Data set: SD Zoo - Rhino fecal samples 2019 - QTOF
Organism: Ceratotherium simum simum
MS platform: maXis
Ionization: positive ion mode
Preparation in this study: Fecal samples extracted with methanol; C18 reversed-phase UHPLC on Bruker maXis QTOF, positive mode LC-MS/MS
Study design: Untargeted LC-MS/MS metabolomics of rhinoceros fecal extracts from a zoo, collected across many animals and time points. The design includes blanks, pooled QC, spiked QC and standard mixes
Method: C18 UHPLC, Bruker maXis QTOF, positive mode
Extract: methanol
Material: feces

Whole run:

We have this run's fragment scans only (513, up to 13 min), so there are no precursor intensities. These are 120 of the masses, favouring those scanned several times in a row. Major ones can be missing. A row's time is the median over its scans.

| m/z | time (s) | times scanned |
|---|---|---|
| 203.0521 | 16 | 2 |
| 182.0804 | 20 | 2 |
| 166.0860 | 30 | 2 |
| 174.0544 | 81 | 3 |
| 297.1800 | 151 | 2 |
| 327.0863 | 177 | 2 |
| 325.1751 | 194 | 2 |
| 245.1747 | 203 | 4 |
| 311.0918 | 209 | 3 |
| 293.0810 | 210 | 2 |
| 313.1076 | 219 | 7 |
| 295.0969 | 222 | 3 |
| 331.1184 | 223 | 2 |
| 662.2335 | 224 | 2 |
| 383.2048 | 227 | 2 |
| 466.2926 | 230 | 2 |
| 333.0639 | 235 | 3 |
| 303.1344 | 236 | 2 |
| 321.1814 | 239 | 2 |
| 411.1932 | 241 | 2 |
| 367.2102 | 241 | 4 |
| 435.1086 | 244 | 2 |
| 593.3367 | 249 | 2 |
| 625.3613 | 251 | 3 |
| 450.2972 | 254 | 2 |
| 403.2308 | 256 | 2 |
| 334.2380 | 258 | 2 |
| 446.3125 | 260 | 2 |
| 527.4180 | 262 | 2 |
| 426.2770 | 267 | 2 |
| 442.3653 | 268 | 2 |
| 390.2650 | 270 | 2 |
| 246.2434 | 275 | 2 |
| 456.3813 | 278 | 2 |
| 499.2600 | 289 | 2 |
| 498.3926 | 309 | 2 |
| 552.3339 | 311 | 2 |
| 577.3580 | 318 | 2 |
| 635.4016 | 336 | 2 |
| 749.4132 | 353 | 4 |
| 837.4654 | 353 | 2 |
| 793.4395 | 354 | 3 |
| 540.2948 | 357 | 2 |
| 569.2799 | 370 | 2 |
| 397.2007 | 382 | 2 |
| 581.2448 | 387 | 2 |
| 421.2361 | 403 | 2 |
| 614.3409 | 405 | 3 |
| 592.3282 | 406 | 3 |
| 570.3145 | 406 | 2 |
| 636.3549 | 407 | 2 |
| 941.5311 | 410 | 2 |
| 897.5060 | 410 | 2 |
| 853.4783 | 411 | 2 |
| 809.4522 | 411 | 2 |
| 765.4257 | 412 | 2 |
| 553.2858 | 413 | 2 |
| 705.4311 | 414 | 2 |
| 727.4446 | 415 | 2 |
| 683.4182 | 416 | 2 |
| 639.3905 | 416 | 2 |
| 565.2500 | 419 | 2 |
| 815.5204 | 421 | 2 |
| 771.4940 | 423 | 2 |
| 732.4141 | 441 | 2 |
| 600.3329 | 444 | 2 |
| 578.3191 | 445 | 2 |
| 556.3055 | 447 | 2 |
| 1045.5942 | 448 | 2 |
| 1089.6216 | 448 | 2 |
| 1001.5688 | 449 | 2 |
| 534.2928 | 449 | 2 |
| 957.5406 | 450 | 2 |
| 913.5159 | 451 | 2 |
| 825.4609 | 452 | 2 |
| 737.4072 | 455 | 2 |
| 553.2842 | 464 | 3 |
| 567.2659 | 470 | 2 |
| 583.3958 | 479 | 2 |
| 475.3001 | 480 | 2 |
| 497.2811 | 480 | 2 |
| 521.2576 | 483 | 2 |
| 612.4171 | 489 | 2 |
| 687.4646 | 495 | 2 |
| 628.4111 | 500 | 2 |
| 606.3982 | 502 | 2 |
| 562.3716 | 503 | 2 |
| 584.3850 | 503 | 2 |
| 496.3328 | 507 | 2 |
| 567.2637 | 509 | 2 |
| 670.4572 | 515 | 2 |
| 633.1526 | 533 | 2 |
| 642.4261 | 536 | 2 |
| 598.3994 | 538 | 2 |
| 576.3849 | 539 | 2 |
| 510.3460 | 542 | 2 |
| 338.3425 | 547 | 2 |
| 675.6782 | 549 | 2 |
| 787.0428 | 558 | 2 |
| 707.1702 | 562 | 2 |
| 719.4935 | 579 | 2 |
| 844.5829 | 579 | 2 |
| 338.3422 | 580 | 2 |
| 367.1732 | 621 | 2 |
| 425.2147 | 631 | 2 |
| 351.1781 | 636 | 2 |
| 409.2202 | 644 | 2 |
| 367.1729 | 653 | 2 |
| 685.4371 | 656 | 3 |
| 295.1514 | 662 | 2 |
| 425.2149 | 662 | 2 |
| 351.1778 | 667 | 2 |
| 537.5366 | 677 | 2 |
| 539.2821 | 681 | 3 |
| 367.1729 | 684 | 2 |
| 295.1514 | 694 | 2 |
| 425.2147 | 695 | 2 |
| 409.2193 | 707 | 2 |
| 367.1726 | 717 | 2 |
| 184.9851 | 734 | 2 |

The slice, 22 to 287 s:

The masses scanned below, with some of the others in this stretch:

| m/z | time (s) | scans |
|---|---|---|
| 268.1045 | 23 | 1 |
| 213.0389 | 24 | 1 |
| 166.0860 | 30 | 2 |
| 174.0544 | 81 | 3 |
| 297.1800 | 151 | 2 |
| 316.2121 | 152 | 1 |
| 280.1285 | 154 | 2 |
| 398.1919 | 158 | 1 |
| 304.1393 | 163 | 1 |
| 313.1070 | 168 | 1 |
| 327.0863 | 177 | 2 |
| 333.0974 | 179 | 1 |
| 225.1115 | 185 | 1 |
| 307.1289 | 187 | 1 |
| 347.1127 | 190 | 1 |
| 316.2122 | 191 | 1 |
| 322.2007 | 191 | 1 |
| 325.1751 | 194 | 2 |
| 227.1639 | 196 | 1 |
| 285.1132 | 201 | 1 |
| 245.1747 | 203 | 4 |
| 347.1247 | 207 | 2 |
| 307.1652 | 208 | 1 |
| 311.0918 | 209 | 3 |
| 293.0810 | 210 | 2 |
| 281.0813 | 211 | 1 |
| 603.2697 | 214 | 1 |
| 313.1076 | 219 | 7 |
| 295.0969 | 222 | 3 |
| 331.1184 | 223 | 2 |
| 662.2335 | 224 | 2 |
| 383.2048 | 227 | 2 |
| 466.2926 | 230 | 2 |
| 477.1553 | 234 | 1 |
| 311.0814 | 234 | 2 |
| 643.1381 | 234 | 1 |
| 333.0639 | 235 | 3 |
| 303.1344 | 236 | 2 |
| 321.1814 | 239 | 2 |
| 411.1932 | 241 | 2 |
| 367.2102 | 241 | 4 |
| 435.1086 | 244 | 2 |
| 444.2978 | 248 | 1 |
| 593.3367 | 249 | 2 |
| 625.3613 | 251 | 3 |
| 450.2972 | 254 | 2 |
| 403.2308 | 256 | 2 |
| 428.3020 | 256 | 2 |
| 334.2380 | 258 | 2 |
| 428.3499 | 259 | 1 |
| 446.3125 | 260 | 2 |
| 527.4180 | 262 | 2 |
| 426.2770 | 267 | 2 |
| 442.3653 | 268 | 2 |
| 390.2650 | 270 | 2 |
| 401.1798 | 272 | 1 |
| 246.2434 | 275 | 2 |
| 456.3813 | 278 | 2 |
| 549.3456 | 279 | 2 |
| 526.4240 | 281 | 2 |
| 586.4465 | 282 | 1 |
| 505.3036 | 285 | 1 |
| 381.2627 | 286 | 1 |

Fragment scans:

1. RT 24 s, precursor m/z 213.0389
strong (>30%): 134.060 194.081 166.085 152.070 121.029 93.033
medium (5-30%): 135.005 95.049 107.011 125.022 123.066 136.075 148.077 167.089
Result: Best ion formula, uncertain: C9H9O6+. Some main peaks are unassigned, so the spectrum may be mixed.

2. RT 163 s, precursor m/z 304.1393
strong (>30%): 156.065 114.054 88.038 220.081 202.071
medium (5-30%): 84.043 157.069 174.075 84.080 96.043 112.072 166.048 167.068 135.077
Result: Ion C13H22NO7+, likely [M+H]+ of C13H21NO7; structure open.
Fragment ions: 220.081 C8H14NO6+ (loss of C5H8O); 202.071 C8H12NO5+ (loss of C5H10O2); 174.075 C7H12NO4+ (loss of C6H10O3); 166.048 C8H8NO3+; 156.065 C7H10NO3+ (loss of C6H12O4); 114.054 C5H8NO2+ (loss of C8H14O5); 96.043 C5H6NO+; 88.038 C3H6NO2+; 84.080 C5H10N+; 84.043 C4H6NO+

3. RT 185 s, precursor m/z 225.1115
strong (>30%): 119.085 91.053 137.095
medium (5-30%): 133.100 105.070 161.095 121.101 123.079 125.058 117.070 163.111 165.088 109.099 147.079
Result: Composition C12H17O4+; not identified further.
Fragment ions: 163.111 C11H15O+ (loss of CH2O3); 161.095 C11H13O+ (loss of CH2O2 + H2O); 147.079 C10H11O+ (loss of C2H6O3); 137.095 C9H13O+ (loss of C3H4O3); 133.100 C10H13+ (loss of C2H4O4); 123.079 C8H11O+ (loss of C4H6O3); 121.101 C9H13+ (loss of C3H4O4); 119.085 C9H11+ (loss of C3H6O4); 117.070 C9H9+ (loss of C3H8O4); 105.070 C8H9+ (loss of C4H8O4); 91.053 C7H7+ (loss of C5H10O4)

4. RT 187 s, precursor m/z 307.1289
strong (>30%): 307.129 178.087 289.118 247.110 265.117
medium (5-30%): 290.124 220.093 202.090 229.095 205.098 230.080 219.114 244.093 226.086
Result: Composition C15H19N2O5+; not identified further.
Fragment ions: 307.129 C15H19N2O5+ precursor; 289.118 C15H17N2O4+ (loss of H2O); 265.117 C13H17N2O4+ (loss of C2H2O); 230.080 C13H12NO3+ (loss of C2H7NO2); 229.095 C13H13N2O2+ (loss of C2H6O3); 226.086 C14H12NO2+; 219.114 C12H15N2O2+ (loss of C3H4O3); 205.098 C11H13N2O2+ (loss of C4H6O3); 178.087 C10H12NO2+ (loss of C5H7NO3)

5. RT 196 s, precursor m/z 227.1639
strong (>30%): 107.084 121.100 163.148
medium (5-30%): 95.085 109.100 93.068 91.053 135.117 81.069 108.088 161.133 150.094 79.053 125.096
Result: Ion C13H23O3+, likely [M+H]+ of C13H22O3; structure open.
Fragment ions: 163.148 C12H19+ (loss of CH2O2 + H2O); 161.133 C12H17+; 135.117 C10H15+ (loss of C3H8O3); 125.096 C8H13O+ (loss of C5H10O2); 121.100 C9H13+ (loss of C4H10O3); 109.100 C8H13+ (loss of C5H10O3); 107.084 C8H11+ (loss of C5H12O3); 95.085 C7H11+ (loss of C6H12O3); 91.053 C7H7+; 81.069 C6H9+ (loss of C7H14O3); 79.053 C6H7+ (loss of C7H16O3)

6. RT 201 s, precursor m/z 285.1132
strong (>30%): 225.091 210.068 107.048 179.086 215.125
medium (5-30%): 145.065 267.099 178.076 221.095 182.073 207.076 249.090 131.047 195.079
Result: Ion C17H17O4+, likely [M+H]+ of C17H16O4; structure open.
Fragment ions: 267.099 C17H15O3+ (loss of H2O); 249.090 C17H13O2+ (loss of 2 H2O); 225.091 C15H13O2+ (loss of C2H4O2); 221.095 C16H13O+ (loss of CH2O2 + H2O); 195.079 C14H11O+ (loss of C3H6O3); 179.086 C14H11+ (loss of C3H6O4); 145.065 C10H9O+ (loss of C7H8O3); 107.048 C7H7O+ (loss of C10H10O3)

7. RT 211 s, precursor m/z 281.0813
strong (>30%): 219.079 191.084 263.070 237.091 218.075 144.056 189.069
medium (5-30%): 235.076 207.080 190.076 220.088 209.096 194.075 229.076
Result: Ion C17H13O4+, likely [M+H]+ of C17H12O4; structure open.
Fragment ions: 263.070 C17H11O3+ (loss of H2O); 237.091 C16H13O2+ (loss of CO2); 235.076 C16H11O2+ (loss of CH2O2); 219.079 C16H11O+ (loss of CH2O3); 209.096 C15H13O+ (loss of C2O3); 207.080 C15H11O+ (loss of C2H2O3); 191.084 C15H11+ (loss of C2H2O4); 189.069 C15H9+ (loss of C2H4O4)

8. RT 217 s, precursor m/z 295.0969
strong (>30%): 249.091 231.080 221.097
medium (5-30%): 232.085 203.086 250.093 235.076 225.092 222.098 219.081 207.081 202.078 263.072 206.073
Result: Composition C18H15O4+; not identified further.
Fragment ions: 249.091 C17H13O2+ (loss of CH2O2); 235.076 C16H11O2+ (loss of C2H4O2); 231.080 C17H11O+ (loss of CH2O2 + H2O); 225.092 C15H13O2+ (loss of C3H2O2); 221.097 C16H13O+ (loss of C2H2O3); 219.081 C16H11O+ (loss of C2H4O3); 207.081 C15H11O+ (loss of C3H4O3); 203.086 C16H11+ (loss of C2H4O4)

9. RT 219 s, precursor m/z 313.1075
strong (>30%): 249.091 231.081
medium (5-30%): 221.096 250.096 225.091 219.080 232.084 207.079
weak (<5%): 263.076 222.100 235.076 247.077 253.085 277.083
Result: Ion C18H17O5+, likely [M+H]+ of C18H16O5; structure open.
Fragment ions: 253.085 C16H13O3+ (loss of C2H4O2); 249.091 C17H13O2+ (loss of CH2O2 + H2O); 235.076 C16H11O2+ (loss of C2H6O3); 231.081 C17H11O+; 225.091 C15H13O2+ (loss of C3H4O3); 221.096 C16H13O+ (loss of C2H4O4); 219.080 C16H11O+ (loss of C2H6O4); 207.079 C15H11O+ (loss of C3H6O4)

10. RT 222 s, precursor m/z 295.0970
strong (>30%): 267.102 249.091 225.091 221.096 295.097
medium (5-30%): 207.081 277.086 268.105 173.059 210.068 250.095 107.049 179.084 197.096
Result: Composition C18H15O4+; not identified further.
Fragment ions: 295.097 C18H15O4+ precursor; 277.086 C18H13O3+ (loss of H2O); 267.102 C17H15O3+ (loss of CO); 249.091 C17H13O2+ (loss of CH2O2); 225.091 C15H13O2+ (loss of C3H2O2); 221.096 C16H13O+ (loss of C2H2O3); 207.081 C15H11O+ (loss of C3H4O3); 197.096 C14H13O+ (loss of C4H2O3); 179.084 C14H11+ (loss of C4H4O4); 173.059 C11H9O2+ (loss of C7H6O2); 107.049 C7H7O+ (loss of C11H8O3)

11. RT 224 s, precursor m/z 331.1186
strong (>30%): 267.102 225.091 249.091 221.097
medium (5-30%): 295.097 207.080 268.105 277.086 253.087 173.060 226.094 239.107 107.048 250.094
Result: Ion C18H19O6+, likely [M+H]+ of C18H18O6; structure open.
Fragment ions: 295.097 C18H15O4+ (loss of 2 H2O); 277.086 C18H13O3+ (loss of 3 H2O); 267.102 C17H15O3+ (loss of CH2O2 + H2O); 253.087 C16H13O3+ (loss of C2H6O3); 249.091 C17H13O2+; 239.107 C16H15O2+ (loss of C2H4O4); 225.091 C15H13O2+ (loss of C3H6O4); 221.097 C16H13O+ (loss of C2H6O5); 207.080 C15H11O+ (loss of C3H8O5); 173.060 C11H9O2+ (loss of C7H10O4); 107.048 C7H7O+

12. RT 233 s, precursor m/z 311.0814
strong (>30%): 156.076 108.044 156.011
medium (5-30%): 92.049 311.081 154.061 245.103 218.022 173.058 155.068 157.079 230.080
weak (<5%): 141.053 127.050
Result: Composition C12H15N4O4S+; not identified further. Class: Benzene and substituted derivatives.
Fragment ions: 311.081 C12H15N4O4S+ precursor; 245.103 C12H13N4O2+ (loss of H2O2S); 218.022 C6H8N3O4S+ (loss of C6H7N); 156.076 C6H10N3O2+ (loss of C6H5NO2S); 156.011 C6H6NO2S+ (loss of C6H9N3O2); 154.061 C6H8N3O2+ (loss of C6H7NO2S); 141.053 C7H9O3+ (loss of C5H6N4OS); 108.044 C6H6NO+; 92.049 C6H6N+

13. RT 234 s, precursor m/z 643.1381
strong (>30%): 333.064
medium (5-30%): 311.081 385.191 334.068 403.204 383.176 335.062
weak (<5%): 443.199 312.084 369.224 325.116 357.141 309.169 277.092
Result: Composition C24H28N8NaO8S2+; not identified further. Class: Benzene and substituted derivatives.

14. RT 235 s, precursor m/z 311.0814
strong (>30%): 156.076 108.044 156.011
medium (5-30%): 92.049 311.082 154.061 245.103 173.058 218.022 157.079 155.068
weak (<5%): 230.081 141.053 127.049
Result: Composition C12H15N4O4S+; not identified further. Class: Benzene and substituted derivatives.
Fragment ions: 311.082 C12H15N4O4S+ precursor; 245.103 C12H13N4O2+ (loss of H2O2S); 218.022 C6H8N3O4S+ (loss of C6H7N); 156.076 C6H10N3O2+ (loss of C6H5NO2S); 156.011 C6H6NO2S+ (loss of C6H9N3O2); 154.061 C6H8N3O2+ (loss of C6H7NO2S); 108.044 C6H6NO+; 92.049 C6H6N+

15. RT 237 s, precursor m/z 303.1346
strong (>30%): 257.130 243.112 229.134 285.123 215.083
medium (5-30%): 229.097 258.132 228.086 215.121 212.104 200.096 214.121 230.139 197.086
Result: Ion C16H19N2O4+, likely [M+H]+ of C16H18N2O4; structure open.
Ranked candidates for C16H18N2O4 [M+H]+: C=CC1=C(C)C(=O)NC1=CC1=C(C)C(CCC(=O)O)C(=O)N1: 0.14; C=CC1=C(C)C(=CC2=C(C)C(CCC(=O)O)C(=O)N2)NC1=O: 0.13; not listed: 0.73
Fragment ions: 285.123 C16H17N2O3+ (loss of H2O); 257.130 C15H17N2O2+ (loss of CH2O2); 243.112 C14H15N2O2+ (loss of C2H4O2); 229.134 C14H17N2O+ (loss of C2H2O3); 229.097 C13H13N2O2+ (loss of C3H6O2); 214.121 C14H16NO+ (loss of C2H3NO3)

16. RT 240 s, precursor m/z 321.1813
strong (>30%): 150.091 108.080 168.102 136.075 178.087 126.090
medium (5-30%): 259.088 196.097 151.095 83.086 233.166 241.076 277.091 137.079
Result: Ion C17H25N2O4+, likely [M+H]+ of C17H24N2O4; structure open.
Fragment ions: 196.097 C10H14NO3+ (loss of C7H11NO); 178.087 C10H12NO2+ (loss of C7H13NO2); 168.102 C9H14NO2+ (loss of C8H11NO2); 150.091 C9H12NO+ (loss of C8H13NO3); 136.075 C8H10NO+ (loss of C9H15NO3); 126.090 C7H12NO+ (loss of C10H13NO3); 108.080 C7H10N+; 83.086 C6H11+

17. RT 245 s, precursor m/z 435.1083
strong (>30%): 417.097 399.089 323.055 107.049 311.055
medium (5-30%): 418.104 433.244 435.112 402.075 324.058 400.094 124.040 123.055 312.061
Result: Ion C24H19O8+, likely [M+H]+ of C24H18O8; structure open.
Fragment ions: 417.097 C24H17O7+ (loss of H2O); 323.055 C18H11O6+ (loss of C6H8O2); 311.055 C17H11O6+ (loss of C7H8O2); 107.049 C7H7O+

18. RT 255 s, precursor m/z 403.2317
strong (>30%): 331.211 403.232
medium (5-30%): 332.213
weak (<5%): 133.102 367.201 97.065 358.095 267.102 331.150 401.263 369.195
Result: Ion C18H36NaO8+, likely [M+Na]+ of C18H36O8; structure open.
Fragment ions: 403.232 C18H36NaO8+ precursor; 331.211 C17H31O6+

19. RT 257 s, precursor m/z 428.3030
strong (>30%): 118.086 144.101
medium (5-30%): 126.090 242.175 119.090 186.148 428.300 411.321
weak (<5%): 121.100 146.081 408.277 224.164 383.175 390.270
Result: Composition C23H42NO6+; not identified further.
Fragment ions: 428.300 C23H42NO6+ precursor; 242.175 C13H24NO3+ (loss of C10H18O3); 224.164 C13H22NO2+; 186.148 C10H20NO2+; 146.081 C6H12NO3+; 144.101 C7H14NO2+; 126.090 C7H12NO+; 121.100 C9H13+; 118.086 C5H12NO2+

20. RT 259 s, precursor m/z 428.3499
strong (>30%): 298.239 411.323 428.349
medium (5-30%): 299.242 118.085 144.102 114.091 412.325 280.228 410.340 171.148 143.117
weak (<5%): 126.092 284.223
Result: Best ion formula, uncertain: C23H46N3O4+.
Ranked candidates for C23H45N3O4 [M+H]+: CC(=O)NCCCCNCCCNC(=O)CCCCCCCCCCCCC(=O)O (in silico): 0.18; not listed: 0.82
Fragment ions: 428.349 C23H46N3O4+ precursor; 411.323 C23H43N2O4+ (loss of NH3); 410.340 C23H44N3O3+ (loss of H2O); 284.223 C16H30NO3+ (loss of C7H16N2O); 280.228 C17H30NO2+ (loss of C6H16N2O2); 171.148 C9H19N2O+; 144.102 C7H14NO2+; 143.117 C7H15N2O+; 126.092 C7H12NO+; 118.085 C5H12NO2+; 114.091 C6H12NO+

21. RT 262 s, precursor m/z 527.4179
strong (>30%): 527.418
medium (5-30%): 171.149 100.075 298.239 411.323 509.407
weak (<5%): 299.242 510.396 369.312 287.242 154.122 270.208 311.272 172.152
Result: Ion C28H55N4O5+, likely [M+H]+ of C28H54N4O5; structure open. Class: Fatty Acyls.
Fragment ions: 527.418 C28H55N4O5+ precursor; 509.407 C28H53N4O4+ (loss of H2O); 298.239 C17H32NO3+; 287.242 C14H31N4O2+; 171.149 C9H19N2O+; 154.122 C9H16NO+; 100.075 C5H10NO+

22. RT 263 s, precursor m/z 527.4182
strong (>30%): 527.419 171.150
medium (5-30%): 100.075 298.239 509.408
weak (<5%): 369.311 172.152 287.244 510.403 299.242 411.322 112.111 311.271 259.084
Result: Ion C28H55N4O5+, likely [M+H]+ of C28H54N4O5; structure open. Class: Fatty Acyls.
Fragment ions: 527.419 C28H55N4O5+ precursor; 509.408 C28H53N4O4+ (loss of H2O); 411.322 C23H43N2O4+ (loss of C5H12N2O); 298.239 C17H32NO3+; 287.244 C14H31N4O2+; 171.150 C9H19N2O+; 112.111 C7H14N+; 100.075 C5H10NO+

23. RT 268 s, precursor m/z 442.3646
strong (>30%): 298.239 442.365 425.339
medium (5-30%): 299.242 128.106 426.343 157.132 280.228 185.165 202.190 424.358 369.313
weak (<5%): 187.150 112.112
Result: Ion C24H48N3O4+, likely [M+H]+ of C24H47N3O4; structure open.
Fragment ions: 442.365 C24H48N3O4+ precursor; 425.339 C24H45N2O4+ (loss of NH3); 298.239 C17H32NO3+ (loss of C7H16N2O); 280.228 C17H30NO2+ (loss of C7H18N2O2); 202.190 C10H24N3O+; 185.165 C10H21N2O+; 157.132 C8H17N2O+; 128.106 C7H14NO+

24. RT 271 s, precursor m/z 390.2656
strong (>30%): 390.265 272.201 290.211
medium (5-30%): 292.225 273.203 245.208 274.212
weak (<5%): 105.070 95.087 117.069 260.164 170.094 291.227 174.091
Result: Composition C23H36NO4+; not identified further.
Fragment ions: 390.265 C23H36NO4+ precursor; 292.225 C18H30NO2+ (loss of C5H6O2); 290.211 C18H28NO2+ (loss of C5H8O2); 272.201 C18H26NO+ (loss of C5H10O3); 260.164 C16H22NO2+ (loss of C7H14O2); 245.208 C14H29O3+ (loss of C9H7NO); 174.091 C11H12NO+; 117.069 C9H9+; 105.070 C8H9+

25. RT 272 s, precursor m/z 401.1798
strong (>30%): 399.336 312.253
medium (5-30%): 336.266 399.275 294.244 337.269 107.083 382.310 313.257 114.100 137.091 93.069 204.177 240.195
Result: Fragments with one fitting formula: 93.069 C7H9+.

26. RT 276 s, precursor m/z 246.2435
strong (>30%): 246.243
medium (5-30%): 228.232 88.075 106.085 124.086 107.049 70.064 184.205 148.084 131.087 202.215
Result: Composition C14H32NO2+; not identified further.
Ranked candidates: 2-[decyl(2-hydroxyethyl)amino]ethanol, CCCCCCCCCCN(CCO)CCO as [M+H]+: 0.45; Myristic acid, CCCCCCCCCCCCCC(=O)O as [M+NH4]+: 0.07; not listed: 0.48
Fragment ions: 246.243 C14H32NO2+ precursor; 228.232 C14H30NO+ (loss of H2O); 202.215 C12H28NO+ (loss of C2H4O); 184.205 C12H26N+ (loss of C2H6O2); 106.085 C4H12NO2+ (loss of C10H20); 88.075 C4H10NO+ (loss of C10H22O); 70.064 C4H8N+

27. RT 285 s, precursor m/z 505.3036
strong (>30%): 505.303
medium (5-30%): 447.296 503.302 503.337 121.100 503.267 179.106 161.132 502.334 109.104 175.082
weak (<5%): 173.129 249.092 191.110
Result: Fragments with one fitting formula: 161.132 C12H17+, 121.100 C9H13+.

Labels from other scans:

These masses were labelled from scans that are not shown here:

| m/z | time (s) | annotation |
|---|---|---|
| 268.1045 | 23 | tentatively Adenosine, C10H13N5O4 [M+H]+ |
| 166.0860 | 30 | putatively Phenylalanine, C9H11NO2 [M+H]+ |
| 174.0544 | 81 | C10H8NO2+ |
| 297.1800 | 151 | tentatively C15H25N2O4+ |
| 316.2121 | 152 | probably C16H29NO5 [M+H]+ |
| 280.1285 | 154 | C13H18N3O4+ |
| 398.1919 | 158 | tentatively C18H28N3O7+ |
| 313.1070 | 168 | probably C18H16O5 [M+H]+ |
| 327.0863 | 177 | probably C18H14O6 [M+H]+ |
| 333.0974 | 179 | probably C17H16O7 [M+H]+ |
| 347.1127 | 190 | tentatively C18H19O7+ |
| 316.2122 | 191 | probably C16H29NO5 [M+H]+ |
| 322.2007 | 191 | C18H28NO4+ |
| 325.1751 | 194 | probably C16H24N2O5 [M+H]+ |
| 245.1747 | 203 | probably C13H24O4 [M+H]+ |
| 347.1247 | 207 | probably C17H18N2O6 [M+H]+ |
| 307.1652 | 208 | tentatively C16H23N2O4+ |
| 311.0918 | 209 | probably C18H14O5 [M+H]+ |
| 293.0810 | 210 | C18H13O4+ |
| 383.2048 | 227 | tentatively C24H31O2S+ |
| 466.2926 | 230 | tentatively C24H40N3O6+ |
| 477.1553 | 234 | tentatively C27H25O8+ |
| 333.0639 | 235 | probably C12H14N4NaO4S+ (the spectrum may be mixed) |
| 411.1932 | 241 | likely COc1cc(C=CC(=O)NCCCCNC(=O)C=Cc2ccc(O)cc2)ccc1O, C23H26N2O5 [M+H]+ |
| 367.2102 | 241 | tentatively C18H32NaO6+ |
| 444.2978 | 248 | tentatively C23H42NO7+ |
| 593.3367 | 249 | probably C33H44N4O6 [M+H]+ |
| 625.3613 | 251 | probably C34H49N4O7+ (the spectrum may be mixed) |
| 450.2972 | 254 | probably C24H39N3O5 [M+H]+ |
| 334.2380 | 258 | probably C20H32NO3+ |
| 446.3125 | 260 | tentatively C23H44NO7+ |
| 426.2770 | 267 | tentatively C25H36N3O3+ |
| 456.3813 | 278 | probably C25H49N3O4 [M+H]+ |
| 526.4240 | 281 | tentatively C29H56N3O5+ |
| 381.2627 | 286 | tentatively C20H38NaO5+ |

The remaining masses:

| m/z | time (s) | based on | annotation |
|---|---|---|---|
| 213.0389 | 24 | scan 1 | tentatively C9H9O6+ (the spectrum may be mixed) |
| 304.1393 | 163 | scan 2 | probably C13H21NO7 [M+H]+ |
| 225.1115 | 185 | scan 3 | C12H17O4+ |
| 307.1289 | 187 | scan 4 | C15H19N2O5+ |
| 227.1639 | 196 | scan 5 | probably C13H22O3 [M+H]+ |
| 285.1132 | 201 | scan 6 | probably C17H16O4 [M+H]+ |
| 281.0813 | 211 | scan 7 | probably C17H12O4 [M+H]+ |
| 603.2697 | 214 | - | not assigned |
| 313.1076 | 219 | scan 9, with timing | probably [M+H-H2O]+ of the molecule that gives 331.1184 (C18H18O6) |
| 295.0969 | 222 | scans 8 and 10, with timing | probably [M+H-2H2O]+ of the molecule that gives 331.1184 (C18H18O6) |
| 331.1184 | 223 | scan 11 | probably C18H18O6 [M+H]+ |
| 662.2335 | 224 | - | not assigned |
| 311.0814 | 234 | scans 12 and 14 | C12H15N4O4S+ |
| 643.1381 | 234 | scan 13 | C24H28N8NaO8S2+ |
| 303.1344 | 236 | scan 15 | probably C16H18N2O4 [M+H]+ |
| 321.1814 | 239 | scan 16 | probably C17H24N2O4 [M+H]+ |
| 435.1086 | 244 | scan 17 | probably C24H18O8 [M+H]+ |
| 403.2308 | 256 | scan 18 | probably C18H36O8 [M+Na]+ |
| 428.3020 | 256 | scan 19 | C23H42NO6+ |
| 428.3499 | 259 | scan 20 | tentatively C23H46N3O4+ |
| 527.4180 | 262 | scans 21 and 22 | probably C28H54N4O5 [M+H]+ |
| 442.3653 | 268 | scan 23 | probably C24H47N3O4 [M+H]+ |
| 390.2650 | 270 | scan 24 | C23H36NO4+ |
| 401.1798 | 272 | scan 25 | not assigned |
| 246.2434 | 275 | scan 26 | C14H32NO2+ |
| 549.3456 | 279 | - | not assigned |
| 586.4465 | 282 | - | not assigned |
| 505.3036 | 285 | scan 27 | not assigned |

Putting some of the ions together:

- At 223 s, 3 masses probably come from one molecule, C18H18O6: 331.1184 [M+H]+, 313.1076 [M+H-H2O]+ and 295.0969 [M+H-2H2O]+.